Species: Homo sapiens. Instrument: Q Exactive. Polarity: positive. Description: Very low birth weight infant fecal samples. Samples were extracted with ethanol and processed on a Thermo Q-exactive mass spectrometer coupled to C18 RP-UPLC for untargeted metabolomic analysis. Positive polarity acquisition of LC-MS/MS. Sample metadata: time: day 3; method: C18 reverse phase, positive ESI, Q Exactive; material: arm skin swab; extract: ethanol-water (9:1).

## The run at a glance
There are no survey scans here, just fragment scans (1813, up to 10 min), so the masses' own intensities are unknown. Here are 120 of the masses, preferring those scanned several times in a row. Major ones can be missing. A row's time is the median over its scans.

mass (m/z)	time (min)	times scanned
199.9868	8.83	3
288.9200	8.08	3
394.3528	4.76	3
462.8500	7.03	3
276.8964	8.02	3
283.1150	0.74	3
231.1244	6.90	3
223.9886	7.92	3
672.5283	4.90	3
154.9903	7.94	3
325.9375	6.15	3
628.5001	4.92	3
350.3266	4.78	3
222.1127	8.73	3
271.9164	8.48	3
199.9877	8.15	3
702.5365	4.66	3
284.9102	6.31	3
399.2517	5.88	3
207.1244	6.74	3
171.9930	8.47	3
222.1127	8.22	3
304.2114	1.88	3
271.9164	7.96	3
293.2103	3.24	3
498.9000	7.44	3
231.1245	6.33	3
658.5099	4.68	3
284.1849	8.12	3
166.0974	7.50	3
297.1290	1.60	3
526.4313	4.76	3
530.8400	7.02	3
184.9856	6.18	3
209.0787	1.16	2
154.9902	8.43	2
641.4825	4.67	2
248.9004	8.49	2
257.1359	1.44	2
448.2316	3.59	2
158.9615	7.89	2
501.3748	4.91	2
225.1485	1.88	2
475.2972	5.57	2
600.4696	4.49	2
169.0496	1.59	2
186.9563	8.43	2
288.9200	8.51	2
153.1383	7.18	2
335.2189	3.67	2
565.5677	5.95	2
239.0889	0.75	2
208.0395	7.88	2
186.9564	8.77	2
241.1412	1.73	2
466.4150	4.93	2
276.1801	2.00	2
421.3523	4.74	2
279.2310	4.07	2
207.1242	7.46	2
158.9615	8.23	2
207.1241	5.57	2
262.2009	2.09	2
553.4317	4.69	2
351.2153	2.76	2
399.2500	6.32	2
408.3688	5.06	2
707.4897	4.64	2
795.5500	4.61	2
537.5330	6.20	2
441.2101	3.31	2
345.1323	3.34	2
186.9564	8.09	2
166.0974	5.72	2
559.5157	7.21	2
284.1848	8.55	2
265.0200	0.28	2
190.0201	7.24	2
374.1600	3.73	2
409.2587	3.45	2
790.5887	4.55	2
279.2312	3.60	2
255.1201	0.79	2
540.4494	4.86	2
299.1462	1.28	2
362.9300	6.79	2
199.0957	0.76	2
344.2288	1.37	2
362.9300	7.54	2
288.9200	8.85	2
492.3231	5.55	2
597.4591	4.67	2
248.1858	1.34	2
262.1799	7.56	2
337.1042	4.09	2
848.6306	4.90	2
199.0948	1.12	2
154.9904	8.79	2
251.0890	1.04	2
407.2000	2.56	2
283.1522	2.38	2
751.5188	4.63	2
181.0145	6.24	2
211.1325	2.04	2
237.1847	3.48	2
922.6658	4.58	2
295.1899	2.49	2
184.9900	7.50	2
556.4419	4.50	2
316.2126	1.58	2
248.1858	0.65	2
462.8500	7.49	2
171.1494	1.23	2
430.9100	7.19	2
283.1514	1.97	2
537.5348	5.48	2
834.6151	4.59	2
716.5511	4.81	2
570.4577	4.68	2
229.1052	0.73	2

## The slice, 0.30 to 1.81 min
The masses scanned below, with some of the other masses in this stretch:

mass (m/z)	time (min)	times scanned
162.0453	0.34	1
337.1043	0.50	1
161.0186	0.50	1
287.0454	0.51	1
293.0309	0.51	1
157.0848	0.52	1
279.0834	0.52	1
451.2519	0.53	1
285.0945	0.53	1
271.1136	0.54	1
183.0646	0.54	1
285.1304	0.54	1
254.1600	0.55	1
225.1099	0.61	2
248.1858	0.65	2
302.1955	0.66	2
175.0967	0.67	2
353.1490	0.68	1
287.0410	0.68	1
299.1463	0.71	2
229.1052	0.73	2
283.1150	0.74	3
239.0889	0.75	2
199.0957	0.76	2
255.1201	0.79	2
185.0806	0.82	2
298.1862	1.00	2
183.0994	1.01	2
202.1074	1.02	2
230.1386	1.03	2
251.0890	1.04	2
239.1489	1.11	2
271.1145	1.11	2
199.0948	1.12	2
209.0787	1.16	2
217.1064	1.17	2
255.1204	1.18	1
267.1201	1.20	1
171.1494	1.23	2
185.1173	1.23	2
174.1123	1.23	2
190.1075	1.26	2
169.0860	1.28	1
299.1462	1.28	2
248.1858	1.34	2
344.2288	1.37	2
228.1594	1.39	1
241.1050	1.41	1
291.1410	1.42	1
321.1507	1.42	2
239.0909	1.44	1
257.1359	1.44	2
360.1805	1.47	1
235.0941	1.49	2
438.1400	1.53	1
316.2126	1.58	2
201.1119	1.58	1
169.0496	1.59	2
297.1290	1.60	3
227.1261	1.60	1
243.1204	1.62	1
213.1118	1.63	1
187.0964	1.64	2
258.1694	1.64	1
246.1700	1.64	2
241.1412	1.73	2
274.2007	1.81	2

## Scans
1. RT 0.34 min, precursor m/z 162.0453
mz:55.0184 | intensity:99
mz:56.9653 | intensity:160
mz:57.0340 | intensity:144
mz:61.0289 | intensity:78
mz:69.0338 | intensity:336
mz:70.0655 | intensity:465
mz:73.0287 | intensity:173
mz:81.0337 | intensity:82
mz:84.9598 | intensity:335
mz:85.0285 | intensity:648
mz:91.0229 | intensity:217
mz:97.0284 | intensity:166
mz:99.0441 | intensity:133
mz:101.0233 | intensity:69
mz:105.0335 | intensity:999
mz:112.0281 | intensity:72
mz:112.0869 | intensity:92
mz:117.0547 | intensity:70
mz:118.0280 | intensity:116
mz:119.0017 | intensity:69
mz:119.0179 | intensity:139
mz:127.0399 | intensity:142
Low-mass fragments fit 85.0285 C4H5O2+, 57.0340 C3H5O+, 55.0184 C3H3O+.

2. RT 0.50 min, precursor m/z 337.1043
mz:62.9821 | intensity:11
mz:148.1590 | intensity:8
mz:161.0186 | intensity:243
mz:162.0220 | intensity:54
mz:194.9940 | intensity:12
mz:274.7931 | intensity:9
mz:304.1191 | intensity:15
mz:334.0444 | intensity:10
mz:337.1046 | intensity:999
Best ion formula, uncertain: C18H18NaO5+. This scan alone may not settle the call.

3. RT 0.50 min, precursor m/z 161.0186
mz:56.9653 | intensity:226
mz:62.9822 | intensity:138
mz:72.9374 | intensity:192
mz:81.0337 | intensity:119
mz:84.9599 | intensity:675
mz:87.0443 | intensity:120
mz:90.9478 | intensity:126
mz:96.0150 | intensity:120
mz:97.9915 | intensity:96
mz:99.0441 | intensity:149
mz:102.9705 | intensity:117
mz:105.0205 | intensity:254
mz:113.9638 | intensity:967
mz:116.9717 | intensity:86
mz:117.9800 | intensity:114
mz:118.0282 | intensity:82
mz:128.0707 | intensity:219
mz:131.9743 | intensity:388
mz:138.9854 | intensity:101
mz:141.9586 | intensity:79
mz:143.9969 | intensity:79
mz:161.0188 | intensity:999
Unknown.

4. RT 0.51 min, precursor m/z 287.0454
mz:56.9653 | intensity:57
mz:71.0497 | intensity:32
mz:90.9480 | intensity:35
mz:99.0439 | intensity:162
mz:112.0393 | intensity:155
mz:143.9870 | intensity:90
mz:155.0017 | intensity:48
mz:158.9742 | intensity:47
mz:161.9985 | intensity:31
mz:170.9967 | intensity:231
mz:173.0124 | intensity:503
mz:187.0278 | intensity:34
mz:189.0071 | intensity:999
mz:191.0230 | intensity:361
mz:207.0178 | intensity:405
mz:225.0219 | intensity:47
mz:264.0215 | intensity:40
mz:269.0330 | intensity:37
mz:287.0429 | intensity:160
Candidate ion formulas, none certain: C9H11N4O5S+ 0.08. Low-mass fragments fit 112.0393 C5H6NO2+.

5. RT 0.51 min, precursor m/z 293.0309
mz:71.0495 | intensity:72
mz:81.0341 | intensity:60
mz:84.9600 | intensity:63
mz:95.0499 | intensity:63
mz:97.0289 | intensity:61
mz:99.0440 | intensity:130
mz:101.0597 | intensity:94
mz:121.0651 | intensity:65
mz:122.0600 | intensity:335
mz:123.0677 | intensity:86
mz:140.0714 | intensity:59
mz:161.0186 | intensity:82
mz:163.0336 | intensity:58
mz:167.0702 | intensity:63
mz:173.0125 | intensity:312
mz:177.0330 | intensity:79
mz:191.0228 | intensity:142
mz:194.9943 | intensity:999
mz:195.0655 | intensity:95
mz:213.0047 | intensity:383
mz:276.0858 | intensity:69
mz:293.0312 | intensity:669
Low-mass fragments fit 121.0651 C8H9O+, 97.0289 C5H5O2+, 81.0341 C5H5O+, 71.0495 C4H7O+.

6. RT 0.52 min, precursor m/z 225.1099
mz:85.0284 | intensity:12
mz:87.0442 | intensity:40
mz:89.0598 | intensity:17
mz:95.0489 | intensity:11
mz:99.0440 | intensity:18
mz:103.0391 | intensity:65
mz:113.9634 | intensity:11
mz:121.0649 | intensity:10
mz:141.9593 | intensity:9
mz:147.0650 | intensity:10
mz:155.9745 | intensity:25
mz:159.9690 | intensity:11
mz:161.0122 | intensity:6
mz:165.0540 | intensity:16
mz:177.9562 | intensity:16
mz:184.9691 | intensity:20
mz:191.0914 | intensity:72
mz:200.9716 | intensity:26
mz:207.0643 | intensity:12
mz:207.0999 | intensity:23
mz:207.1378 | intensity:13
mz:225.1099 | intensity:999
Ion C10H18NaO4+, likely [M+Na]+ of C10H18O4; structure open.

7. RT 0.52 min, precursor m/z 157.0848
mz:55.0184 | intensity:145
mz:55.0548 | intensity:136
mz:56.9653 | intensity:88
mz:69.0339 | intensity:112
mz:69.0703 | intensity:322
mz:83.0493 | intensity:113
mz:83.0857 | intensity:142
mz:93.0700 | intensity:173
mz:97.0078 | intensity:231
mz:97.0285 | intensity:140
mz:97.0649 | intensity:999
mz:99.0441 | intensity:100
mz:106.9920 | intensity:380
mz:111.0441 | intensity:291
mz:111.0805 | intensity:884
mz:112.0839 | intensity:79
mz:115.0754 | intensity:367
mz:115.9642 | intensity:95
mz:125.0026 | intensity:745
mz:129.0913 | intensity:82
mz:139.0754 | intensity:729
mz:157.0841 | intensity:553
Losses from the precursor: H2O to 139.0754, C2H2O to 115.0754, CH2O2 to 111.0805, C2H4O2 to 97.0649. Low-mass fragments fit 129.0913 C7H13O2+, 93.0700 C7H9+, 83.0857 C6H11+, 69.0703 C5H9+, 69.0339 C4H5O+, 55.0548 C4H7+, 55.0184 C3H3O+.

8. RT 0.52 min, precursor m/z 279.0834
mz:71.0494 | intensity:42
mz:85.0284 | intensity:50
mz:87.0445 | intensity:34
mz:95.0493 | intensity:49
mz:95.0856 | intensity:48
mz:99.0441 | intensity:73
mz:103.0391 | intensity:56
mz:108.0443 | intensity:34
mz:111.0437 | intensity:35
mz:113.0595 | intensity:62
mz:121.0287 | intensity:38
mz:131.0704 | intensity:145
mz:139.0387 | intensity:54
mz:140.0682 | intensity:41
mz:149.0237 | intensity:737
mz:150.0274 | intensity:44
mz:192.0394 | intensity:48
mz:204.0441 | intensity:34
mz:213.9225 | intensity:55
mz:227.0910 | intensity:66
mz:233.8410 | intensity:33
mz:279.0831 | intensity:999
Best ion formula, uncertain: C12H16NaO6+. Estimated probability 0.60.
Fragment ions:
71.0494 C4H7O+
85.0284 C4H5O2+
87.0445 C4H7O2+
95.0493 C6H7O+
95.0856 C7H11+
99.0441 C5H7O2+
103.0391 C4H7O3+
111.0437 C6H7O2+
113.0595 C6H9O2+
121.0287 C7H5O2+
131.0704 C6H11O3+
139.0387 C7H7O3+
149.0237 C8H5O3+
227.0910 C11H15O5+ (loss of CHNaO)
279.0831 C12H16NaO6+ precursor

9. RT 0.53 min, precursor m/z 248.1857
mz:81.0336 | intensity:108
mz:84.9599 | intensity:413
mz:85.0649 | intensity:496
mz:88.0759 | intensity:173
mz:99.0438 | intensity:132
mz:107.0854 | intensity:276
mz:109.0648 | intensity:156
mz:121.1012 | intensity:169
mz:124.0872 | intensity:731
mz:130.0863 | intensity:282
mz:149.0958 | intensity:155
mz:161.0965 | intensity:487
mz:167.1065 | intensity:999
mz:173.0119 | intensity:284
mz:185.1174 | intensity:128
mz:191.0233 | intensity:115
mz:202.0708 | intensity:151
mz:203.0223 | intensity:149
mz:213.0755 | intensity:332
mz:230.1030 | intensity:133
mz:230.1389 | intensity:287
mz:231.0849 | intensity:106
Best ion formula, uncertain: C12H26NO4+. Estimated probability 0.65.
Fragment ions:
81.0336 C5H5O+
85.0649 C5H9O+
99.0438 C5H7O2+
107.0854 C8H11+
109.0648 C7H9O+
121.1012 C9H13+
149.0958 C10H13O+
167.1065 C10H15O2+
185.1174 C10H17O3+

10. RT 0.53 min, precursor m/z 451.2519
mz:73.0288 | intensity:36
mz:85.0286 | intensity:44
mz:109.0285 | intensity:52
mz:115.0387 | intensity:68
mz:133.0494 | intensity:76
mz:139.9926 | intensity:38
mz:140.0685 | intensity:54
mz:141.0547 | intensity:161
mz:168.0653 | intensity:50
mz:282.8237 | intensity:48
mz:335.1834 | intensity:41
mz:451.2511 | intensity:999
Low-mass fragments fit 115.0387 C5H7O3+, 85.0286 C4H5O2+, 73.0288 C3H5O2+.

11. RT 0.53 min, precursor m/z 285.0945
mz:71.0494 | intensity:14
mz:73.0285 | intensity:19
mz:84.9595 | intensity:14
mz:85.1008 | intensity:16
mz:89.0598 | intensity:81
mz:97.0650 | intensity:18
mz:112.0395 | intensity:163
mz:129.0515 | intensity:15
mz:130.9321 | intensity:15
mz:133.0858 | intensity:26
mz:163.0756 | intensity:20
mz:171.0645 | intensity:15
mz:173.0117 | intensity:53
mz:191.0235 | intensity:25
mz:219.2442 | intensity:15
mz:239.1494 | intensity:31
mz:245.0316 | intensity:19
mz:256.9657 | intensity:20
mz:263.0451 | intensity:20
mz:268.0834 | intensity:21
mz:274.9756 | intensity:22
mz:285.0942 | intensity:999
Best ion formula, uncertain: C11H18NaO7+. This ion alone may not settle the call.

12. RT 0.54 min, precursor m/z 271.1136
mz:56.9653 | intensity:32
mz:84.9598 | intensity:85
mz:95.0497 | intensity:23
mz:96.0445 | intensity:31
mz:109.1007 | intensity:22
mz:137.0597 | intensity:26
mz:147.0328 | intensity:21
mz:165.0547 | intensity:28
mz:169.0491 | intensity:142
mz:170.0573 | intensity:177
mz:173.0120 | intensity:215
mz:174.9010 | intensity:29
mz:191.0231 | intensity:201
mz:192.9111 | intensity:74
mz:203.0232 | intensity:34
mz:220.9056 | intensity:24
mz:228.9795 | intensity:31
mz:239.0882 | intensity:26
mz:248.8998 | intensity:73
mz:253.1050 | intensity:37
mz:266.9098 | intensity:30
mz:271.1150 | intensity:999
Losses from the precursor: CH4O to 239.0882. Low-mass fragments fit 109.1007 C8H13+.

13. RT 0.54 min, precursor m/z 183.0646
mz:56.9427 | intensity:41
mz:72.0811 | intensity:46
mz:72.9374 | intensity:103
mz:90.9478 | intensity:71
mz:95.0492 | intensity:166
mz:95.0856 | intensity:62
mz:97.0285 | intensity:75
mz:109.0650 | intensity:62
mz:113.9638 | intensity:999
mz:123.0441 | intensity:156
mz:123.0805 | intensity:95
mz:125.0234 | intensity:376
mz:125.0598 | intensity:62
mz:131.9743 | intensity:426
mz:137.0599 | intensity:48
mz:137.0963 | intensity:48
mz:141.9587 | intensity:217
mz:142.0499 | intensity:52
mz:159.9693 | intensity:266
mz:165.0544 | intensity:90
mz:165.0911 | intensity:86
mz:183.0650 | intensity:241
Ion C9H11O4+, likely [M+H]+ of C9H10O4; structure open. Some main peaks are unassigned, so the spectrum may be mixed.

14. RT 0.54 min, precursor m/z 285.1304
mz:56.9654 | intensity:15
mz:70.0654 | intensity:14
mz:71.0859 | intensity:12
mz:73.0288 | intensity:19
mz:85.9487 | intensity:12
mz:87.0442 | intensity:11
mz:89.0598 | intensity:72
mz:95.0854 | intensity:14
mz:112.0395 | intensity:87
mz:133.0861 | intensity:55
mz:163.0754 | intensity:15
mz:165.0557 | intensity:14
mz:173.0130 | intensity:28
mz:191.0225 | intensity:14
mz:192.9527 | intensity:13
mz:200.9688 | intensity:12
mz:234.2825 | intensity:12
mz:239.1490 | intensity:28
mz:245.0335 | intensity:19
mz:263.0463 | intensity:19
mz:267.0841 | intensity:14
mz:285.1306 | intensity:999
Low-mass fragments fit 112.0395 C5H6NO2+, 95.0854 C7H11+, 89.0598 C4H9O2+, 87.0442 C4H7O2+, 73.0288 C3H5O2+, 71.0859 C5H11+, 70.0654 C4H8N+. Often a marker: 89.0598 (polyethylene glycol unit), 70.0654 (proline immonium); isomers are possible.

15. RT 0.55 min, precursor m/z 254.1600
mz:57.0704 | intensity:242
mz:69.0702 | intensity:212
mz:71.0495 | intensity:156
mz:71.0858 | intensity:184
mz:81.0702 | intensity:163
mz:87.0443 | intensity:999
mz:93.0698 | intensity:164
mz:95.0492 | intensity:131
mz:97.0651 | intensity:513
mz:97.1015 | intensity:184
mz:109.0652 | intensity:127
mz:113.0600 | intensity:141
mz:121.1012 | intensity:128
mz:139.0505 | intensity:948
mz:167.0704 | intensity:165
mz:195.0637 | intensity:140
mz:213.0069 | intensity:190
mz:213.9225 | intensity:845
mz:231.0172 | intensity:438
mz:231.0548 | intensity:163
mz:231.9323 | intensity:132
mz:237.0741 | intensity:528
Ion C10H24NO6+, likely [M+NH4]+ of C10H20O6; structure open. This scan alone may not settle the call. Estimated probability 0.90.
Fragment ions:
57.0704 C4H9+
69.0702 C5H9+
71.0495 C4H7O+
71.0858 C5H11+
81.0702 C6H9+
87.0443 C4H7O2+
93.0698 C7H9+
95.0492 C6H7O+
97.0651 C6H9O+
97.1015 C7H13+
109.0652 C7H9O+
113.0600 C6H9O2+
121.1012 C9H13+

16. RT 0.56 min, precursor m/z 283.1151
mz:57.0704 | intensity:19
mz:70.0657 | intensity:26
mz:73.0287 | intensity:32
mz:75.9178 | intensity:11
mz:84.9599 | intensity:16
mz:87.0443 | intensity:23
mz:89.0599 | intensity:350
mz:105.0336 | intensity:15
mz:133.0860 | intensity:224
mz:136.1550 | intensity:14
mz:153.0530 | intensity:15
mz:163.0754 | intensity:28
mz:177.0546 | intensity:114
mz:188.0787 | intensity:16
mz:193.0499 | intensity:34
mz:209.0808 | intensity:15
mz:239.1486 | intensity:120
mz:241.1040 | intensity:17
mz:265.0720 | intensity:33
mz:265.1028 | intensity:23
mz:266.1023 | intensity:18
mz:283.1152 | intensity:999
Best ion formula, uncertain: C12H20NaO6+. Estimated probability 0.52.
Fragment ions:
57.0704 C4H9+
73.0287 C3H5O2+
87.0443 C4H7O2+
89.0599 C4H9O2+
105.0336 C7H5O+
133.0860 C6H13O3+
153.0530 C6H10NaO3+
163.0754 C10H11O2+
177.0546 C10H9O3+
209.0808 C11H13O4+
241.1040 C10H18NaO5+ (loss of C2H2O)
283.1152 C12H20NaO6+ precursor

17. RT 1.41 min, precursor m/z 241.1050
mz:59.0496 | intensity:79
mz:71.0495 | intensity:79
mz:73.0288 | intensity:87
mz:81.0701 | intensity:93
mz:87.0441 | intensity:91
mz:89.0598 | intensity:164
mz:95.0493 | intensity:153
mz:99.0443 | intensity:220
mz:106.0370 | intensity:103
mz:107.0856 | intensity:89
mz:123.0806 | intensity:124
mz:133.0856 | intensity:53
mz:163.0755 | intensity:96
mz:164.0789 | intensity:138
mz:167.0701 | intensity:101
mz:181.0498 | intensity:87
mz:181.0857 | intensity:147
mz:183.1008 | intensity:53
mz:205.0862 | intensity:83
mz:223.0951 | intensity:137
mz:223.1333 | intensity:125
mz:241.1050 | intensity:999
Composition C10H18NaO5+; not identified further. This ion alone may not settle the call. Estimated probability 0.94.
Fragment ions:
59.0496 C3H7O+
71.0495 C4H7O+
73.0288 C3H5O2+
81.0701 C6H9+
87.0441 C4H7O2+
89.0598 C4H9O2+
95.0493 C6H7O+
99.0443 C5H7O2+
107.0856 C8H11+
123.0806 C8H11O+
133.0856 C6H13O3+
163.0755 C10H11O2+
167.0701 C9H11O3+
181.0857 C10H13O3+
183.1008 C10H15O3+
223.0951 C10H16NaO4+ (loss of H2O)
241.1050 C10H18NaO5+ precursor

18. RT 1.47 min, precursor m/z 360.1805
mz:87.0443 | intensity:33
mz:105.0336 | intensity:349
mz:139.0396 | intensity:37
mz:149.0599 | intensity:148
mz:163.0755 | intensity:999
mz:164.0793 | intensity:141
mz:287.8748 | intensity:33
Tentatively Di(propylene glycol) dibenzoate, CC(COCC(C)OC(=O)c1ccccc1)OC(=O)c1ccccc1 (C20H22O5, [M+NH4]+). Estimated probability 0.62. Class: Benzene and substituted derivatives.
Chance of each structure for C20H22O5 [M+NH4]+:
Di(propylene glycol) dibenzoate, CC(COCC(C)OC(=O)c1ccccc1)OC(=O)c1ccccc1: 0.62
2-(2-benzoyloxypropoxy)propyl benzoate, CC(COC(=O)c1ccccc1)OCC(C)OC(=O)c1ccccc1: 0.14
2-(1-benzoyloxypropan-2-yloxy)propyl benzoate, CC(COC(=O)c1ccccc1)OC(C)COC(=O)c1ccccc1: 0.06
3-(3-benzoyloxypropoxy)propyl benzoate, O=C(OCCCOCCCOC(=O)c1ccccc1)c1ccccc1: 0.04
none of these: 0.14
Fragment ions:
105.0336 C7H5O+
149.0599 C9H9O2+
163.0755 C10H11O2+

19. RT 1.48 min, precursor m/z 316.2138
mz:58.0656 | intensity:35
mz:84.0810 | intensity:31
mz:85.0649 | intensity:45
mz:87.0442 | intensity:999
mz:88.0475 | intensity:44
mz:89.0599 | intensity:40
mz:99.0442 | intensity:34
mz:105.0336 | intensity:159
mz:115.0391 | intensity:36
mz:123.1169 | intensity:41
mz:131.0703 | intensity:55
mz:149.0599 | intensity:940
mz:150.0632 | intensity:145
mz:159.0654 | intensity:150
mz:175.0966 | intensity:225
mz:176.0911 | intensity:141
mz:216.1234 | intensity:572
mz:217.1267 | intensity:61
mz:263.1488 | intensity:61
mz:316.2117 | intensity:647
Ion C16H30NO5+, likely [M+H]+ of C16H29NO5; structure open. This scan alone may not settle the call. Estimated probability 0.81.
Chance of each structure for C16H29NO5 [M+H]+:
COC(=O)CCC(=O)OCCN1C(C)(C)CC(O)CC1(C)C: 0.40
C=C(CC(=O)OC)OOCCN1C(C)(C)CC(O)CC1(C)C: 0.05
COC(=O)CCC(=O)OCCN1C(C)(C)CCC(O)C1(C)C: 0.03
none of these: 0.52
Fragment ions:
85.0649 C5H9O+
87.0442 C4H7O2+
105.0336 C7H5O+
123.1169 C9H15+
131.0703 C6H11O3+
149.0599 C9H9O2+
159.0654 C7H11O4+
175.0966 C8H15O4+
176.0911 C7H14NO4+
216.1234 C10H18NO4+
316.2117 C16H30NO5+ precursor

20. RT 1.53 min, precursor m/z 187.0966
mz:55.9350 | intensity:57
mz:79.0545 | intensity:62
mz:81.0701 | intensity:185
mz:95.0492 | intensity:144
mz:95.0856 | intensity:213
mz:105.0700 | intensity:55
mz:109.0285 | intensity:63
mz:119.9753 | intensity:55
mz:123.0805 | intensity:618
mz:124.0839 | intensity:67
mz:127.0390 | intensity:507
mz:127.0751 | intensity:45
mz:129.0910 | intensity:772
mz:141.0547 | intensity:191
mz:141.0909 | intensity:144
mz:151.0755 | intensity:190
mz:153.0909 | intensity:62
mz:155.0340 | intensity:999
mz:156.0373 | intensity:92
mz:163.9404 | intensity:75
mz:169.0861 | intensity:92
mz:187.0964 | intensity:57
Ion C9H15O4+, likely [M+H]+ of C9H14O4; structure open. Estimated probability 0.84.
Fragment ions:
79.0545 C6H7+
81.0701 C6H9+
95.0492 C6H7O+ (loss of C3H8O3)
95.0856 C7H11+ (loss of C2H4O4)
105.0700 C8H9+
109.0285 C6H5O2+
123.0805 C8H11O+ (loss of CH2O2 + H2O)
127.0390 C6H7O3+ (loss of C3H8O)
127.0751 C7H11O2+ (loss of C2H4O2)
129.0910 C7H13O2+ (loss of C2H2O2)
141.0547 C7H9O3+ (loss of C2H6O)
141.0909 C8H13O2+ (loss of CH2O2)
151.0755 C9H11O2+ (loss of 2 H2O)
169.0861 C9H13O3+ (loss of H2O)
187.0964 C9H15O4+ precursor

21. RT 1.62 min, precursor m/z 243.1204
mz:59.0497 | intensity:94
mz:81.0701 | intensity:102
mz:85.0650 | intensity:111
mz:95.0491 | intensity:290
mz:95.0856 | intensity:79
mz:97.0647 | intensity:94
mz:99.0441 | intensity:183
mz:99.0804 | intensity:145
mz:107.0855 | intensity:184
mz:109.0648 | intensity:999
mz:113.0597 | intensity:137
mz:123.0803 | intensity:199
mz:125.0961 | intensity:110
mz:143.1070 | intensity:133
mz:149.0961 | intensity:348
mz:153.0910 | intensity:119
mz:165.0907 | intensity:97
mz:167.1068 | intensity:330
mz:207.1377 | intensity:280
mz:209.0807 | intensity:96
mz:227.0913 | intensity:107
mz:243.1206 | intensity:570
Candidate ion formulas, none certain: C10H20NaO5+ 0.14. Low-mass fragments fit 143.1070 C8H15O2+, 107.0855 C8H11+, 81.0701 C6H9+, 59.0497 C3H7O+.

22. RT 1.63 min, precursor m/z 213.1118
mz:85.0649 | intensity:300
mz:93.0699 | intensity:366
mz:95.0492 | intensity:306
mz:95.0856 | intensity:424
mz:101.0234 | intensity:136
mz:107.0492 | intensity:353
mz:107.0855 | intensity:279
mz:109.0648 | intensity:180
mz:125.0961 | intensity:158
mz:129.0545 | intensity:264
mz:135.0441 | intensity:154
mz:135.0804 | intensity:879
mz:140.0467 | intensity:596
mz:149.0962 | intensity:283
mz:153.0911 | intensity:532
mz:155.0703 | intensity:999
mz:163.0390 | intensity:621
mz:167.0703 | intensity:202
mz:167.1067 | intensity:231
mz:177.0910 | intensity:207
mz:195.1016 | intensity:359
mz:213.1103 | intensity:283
Ion C11H17O4+, likely [M+H]+ of C11H16O4; structure open. This scan alone may not settle the call. Estimated probability 0.71.
Fragment ions:
85.0649 C5H9O+
93.0699 C7H9+
95.0492 C6H7O+
95.0856 C7H11+
101.0234 C4H5O3+
107.0492 C7H7O+
107.0855 C8H11+
109.0648 C7H9O+
125.0961 C8H13O+ (loss of C3H4O3)
129.0545 C6H9O3+ (loss of C5H8O)
135.0441 C8H7O2+
135.0804 C9H11O+ (loss of C2H6O3)
140.0467 C7H8O3+•
149.0962 C10H13O+ (loss of CH2O2 + H2O)
153.0911 C9H13O2+ (loss of C2H4O2)
155.0703 C8H11O3+ (loss of C3H6O)
167.0703 C9H11O3+ (loss of C2H6O)
167.1067 C10H15O2+ (loss of CH2O2)
177.0910 C11H13O2+ (loss of 2 H2O)
195.1016 C11H15O3+ (loss of H2O)
213.1103 C11H17O4+ precursor

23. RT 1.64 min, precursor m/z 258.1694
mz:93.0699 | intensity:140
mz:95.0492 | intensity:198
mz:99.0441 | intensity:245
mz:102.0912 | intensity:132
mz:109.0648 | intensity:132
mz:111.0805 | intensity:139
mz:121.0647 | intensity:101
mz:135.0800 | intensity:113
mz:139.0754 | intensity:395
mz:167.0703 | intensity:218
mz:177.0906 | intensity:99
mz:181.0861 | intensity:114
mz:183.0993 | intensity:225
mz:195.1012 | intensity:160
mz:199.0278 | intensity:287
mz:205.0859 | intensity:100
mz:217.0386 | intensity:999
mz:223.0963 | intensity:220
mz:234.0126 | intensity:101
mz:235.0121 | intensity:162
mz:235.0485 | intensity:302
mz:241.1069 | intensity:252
Ion C13H24NO4+, likely [M+NH4]+ of C13H20O4; structure open.

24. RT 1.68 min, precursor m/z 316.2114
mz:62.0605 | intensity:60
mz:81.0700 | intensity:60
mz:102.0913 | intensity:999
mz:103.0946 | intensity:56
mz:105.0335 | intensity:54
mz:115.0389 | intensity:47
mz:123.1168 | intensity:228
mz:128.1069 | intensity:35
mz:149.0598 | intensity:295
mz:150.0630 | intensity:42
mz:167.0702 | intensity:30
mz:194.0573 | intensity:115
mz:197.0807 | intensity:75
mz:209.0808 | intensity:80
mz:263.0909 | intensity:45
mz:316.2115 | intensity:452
Ion C16H30NO5+, likely [M+H]+ of C16H29NO5; structure open. Estimated probability 0.87. Class: Fatty Acyls.
Chance of each structure for C16H29NO5 [M+H]+:
COC(=O)CCC(=O)OCCN1C(C)(C)CC(O)CC1(C)C: 0.21
COC(=O)CCC(=O)OC1CC(C)(C)N(CCO)C(C)(C)C1 (in silico): 0.06
none of these: 0.73
Fragment ions:
62.0605 C2H8NO+
81.0700 C6H9+
102.0913 C5H12NO+
105.0335 C7H5O+
115.0389 C5H7O3+
123.1168 C9H15+
149.0598 C9H9O2+
316.2115 C16H30NO5+ precursor

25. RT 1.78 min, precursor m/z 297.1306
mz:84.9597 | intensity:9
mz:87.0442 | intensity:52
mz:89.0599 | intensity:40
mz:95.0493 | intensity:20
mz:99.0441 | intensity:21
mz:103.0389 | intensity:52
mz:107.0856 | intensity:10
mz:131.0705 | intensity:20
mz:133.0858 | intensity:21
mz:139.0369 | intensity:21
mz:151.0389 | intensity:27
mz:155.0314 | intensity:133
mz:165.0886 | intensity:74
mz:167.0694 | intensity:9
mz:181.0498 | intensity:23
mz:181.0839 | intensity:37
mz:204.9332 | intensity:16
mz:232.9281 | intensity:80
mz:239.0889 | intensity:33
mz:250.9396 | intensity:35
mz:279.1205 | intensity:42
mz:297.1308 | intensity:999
Ion C13H22NaO6+, likely [M+Na]+ of C13H22O6; structure open. Estimated probability 0.77.
Fragment ions:
87.0442 C4H7O2+
89.0599 C4H9O2+
95.0493 C6H7O+
99.0441 C5H7O2+
103.0389 C4H7O3+
107.0856 C8H11+
131.0705 C6H11O3+
133.0858 C6H13O3+
139.0369 C5H8NaO3+
151.0389 C8H7O3+
155.0314 C5H8NaO4+
165.0886 C8H14NaO2+
167.0694 C9H11O3+
181.0839 C8H14NaO3+
239.0889 C10H16NaO5+ (loss of C3H6O)
279.1205 C13H20NaO5+ (loss of H2O)
297.1308 C13H22NaO6+ precursor

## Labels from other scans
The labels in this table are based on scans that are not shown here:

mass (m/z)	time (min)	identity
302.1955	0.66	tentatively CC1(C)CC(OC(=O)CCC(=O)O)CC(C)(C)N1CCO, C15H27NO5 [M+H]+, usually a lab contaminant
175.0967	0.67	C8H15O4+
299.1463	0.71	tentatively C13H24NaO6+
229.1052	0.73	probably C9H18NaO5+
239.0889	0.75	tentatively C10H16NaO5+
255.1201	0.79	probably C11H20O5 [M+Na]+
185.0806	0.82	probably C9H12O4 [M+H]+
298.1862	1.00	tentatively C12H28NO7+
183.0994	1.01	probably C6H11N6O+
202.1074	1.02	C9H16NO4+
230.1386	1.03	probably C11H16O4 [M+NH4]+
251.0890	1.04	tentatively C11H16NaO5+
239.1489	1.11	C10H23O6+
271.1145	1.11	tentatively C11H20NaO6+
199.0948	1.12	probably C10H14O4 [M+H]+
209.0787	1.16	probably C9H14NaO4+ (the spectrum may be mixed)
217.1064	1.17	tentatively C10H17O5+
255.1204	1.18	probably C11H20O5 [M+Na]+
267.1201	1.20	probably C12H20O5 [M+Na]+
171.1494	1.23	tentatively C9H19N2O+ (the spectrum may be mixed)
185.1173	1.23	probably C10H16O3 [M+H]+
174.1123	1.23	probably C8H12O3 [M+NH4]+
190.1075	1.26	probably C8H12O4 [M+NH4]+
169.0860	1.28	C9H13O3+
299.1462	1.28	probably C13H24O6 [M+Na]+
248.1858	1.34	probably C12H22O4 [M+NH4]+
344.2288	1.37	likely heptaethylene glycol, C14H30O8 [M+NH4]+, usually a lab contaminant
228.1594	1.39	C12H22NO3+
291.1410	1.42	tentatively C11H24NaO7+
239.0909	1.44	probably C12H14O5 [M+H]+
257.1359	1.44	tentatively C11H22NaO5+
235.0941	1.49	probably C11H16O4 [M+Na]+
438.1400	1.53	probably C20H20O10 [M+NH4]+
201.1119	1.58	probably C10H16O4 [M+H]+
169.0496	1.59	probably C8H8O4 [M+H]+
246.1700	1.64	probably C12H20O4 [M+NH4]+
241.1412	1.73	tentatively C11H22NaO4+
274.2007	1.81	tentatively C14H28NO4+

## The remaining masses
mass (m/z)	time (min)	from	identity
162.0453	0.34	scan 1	not assigned
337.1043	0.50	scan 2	tentatively C18H18NaO5+
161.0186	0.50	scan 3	not assigned
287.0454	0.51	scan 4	not assigned
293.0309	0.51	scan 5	not assigned
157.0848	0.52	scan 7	not assigned
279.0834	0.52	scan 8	tentatively C12H16NaO6+
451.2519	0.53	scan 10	not assigned
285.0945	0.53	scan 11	tentatively C11H18NaO7+
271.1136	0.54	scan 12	not assigned
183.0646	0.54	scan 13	probably C9H10O4 [M+H]+ (the spectrum may be mixed)
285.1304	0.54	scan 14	not assigned
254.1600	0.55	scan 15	probably C10H20O6 [M+NH4]+
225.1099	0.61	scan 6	probably C10H18O4 [M+Na]+
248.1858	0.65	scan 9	tentatively C12H26NO4+
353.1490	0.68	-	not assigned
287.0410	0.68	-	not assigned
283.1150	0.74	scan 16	tentatively C12H20NaO6+
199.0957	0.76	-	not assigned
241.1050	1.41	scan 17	probably C10H18NaO5+
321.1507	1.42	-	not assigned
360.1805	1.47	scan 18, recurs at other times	tentatively Di(propylene glycol) dibenzoate, C20H22O5 [M+NH4]+, usually a lab contaminant (perhaps background, or a peak's tail)
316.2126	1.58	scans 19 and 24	probably C16H29NO5 [M+H]+
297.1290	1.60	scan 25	probably C13H22O6 [M+Na]+
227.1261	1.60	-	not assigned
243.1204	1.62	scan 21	not assigned
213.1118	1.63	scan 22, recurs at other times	probably C11H16O4 [M+H]+ (perhaps background, or a peak's tail)
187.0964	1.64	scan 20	probably C9H14O4 [M+H]+
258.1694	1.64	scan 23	probably C13H20O4 [M+NH4]+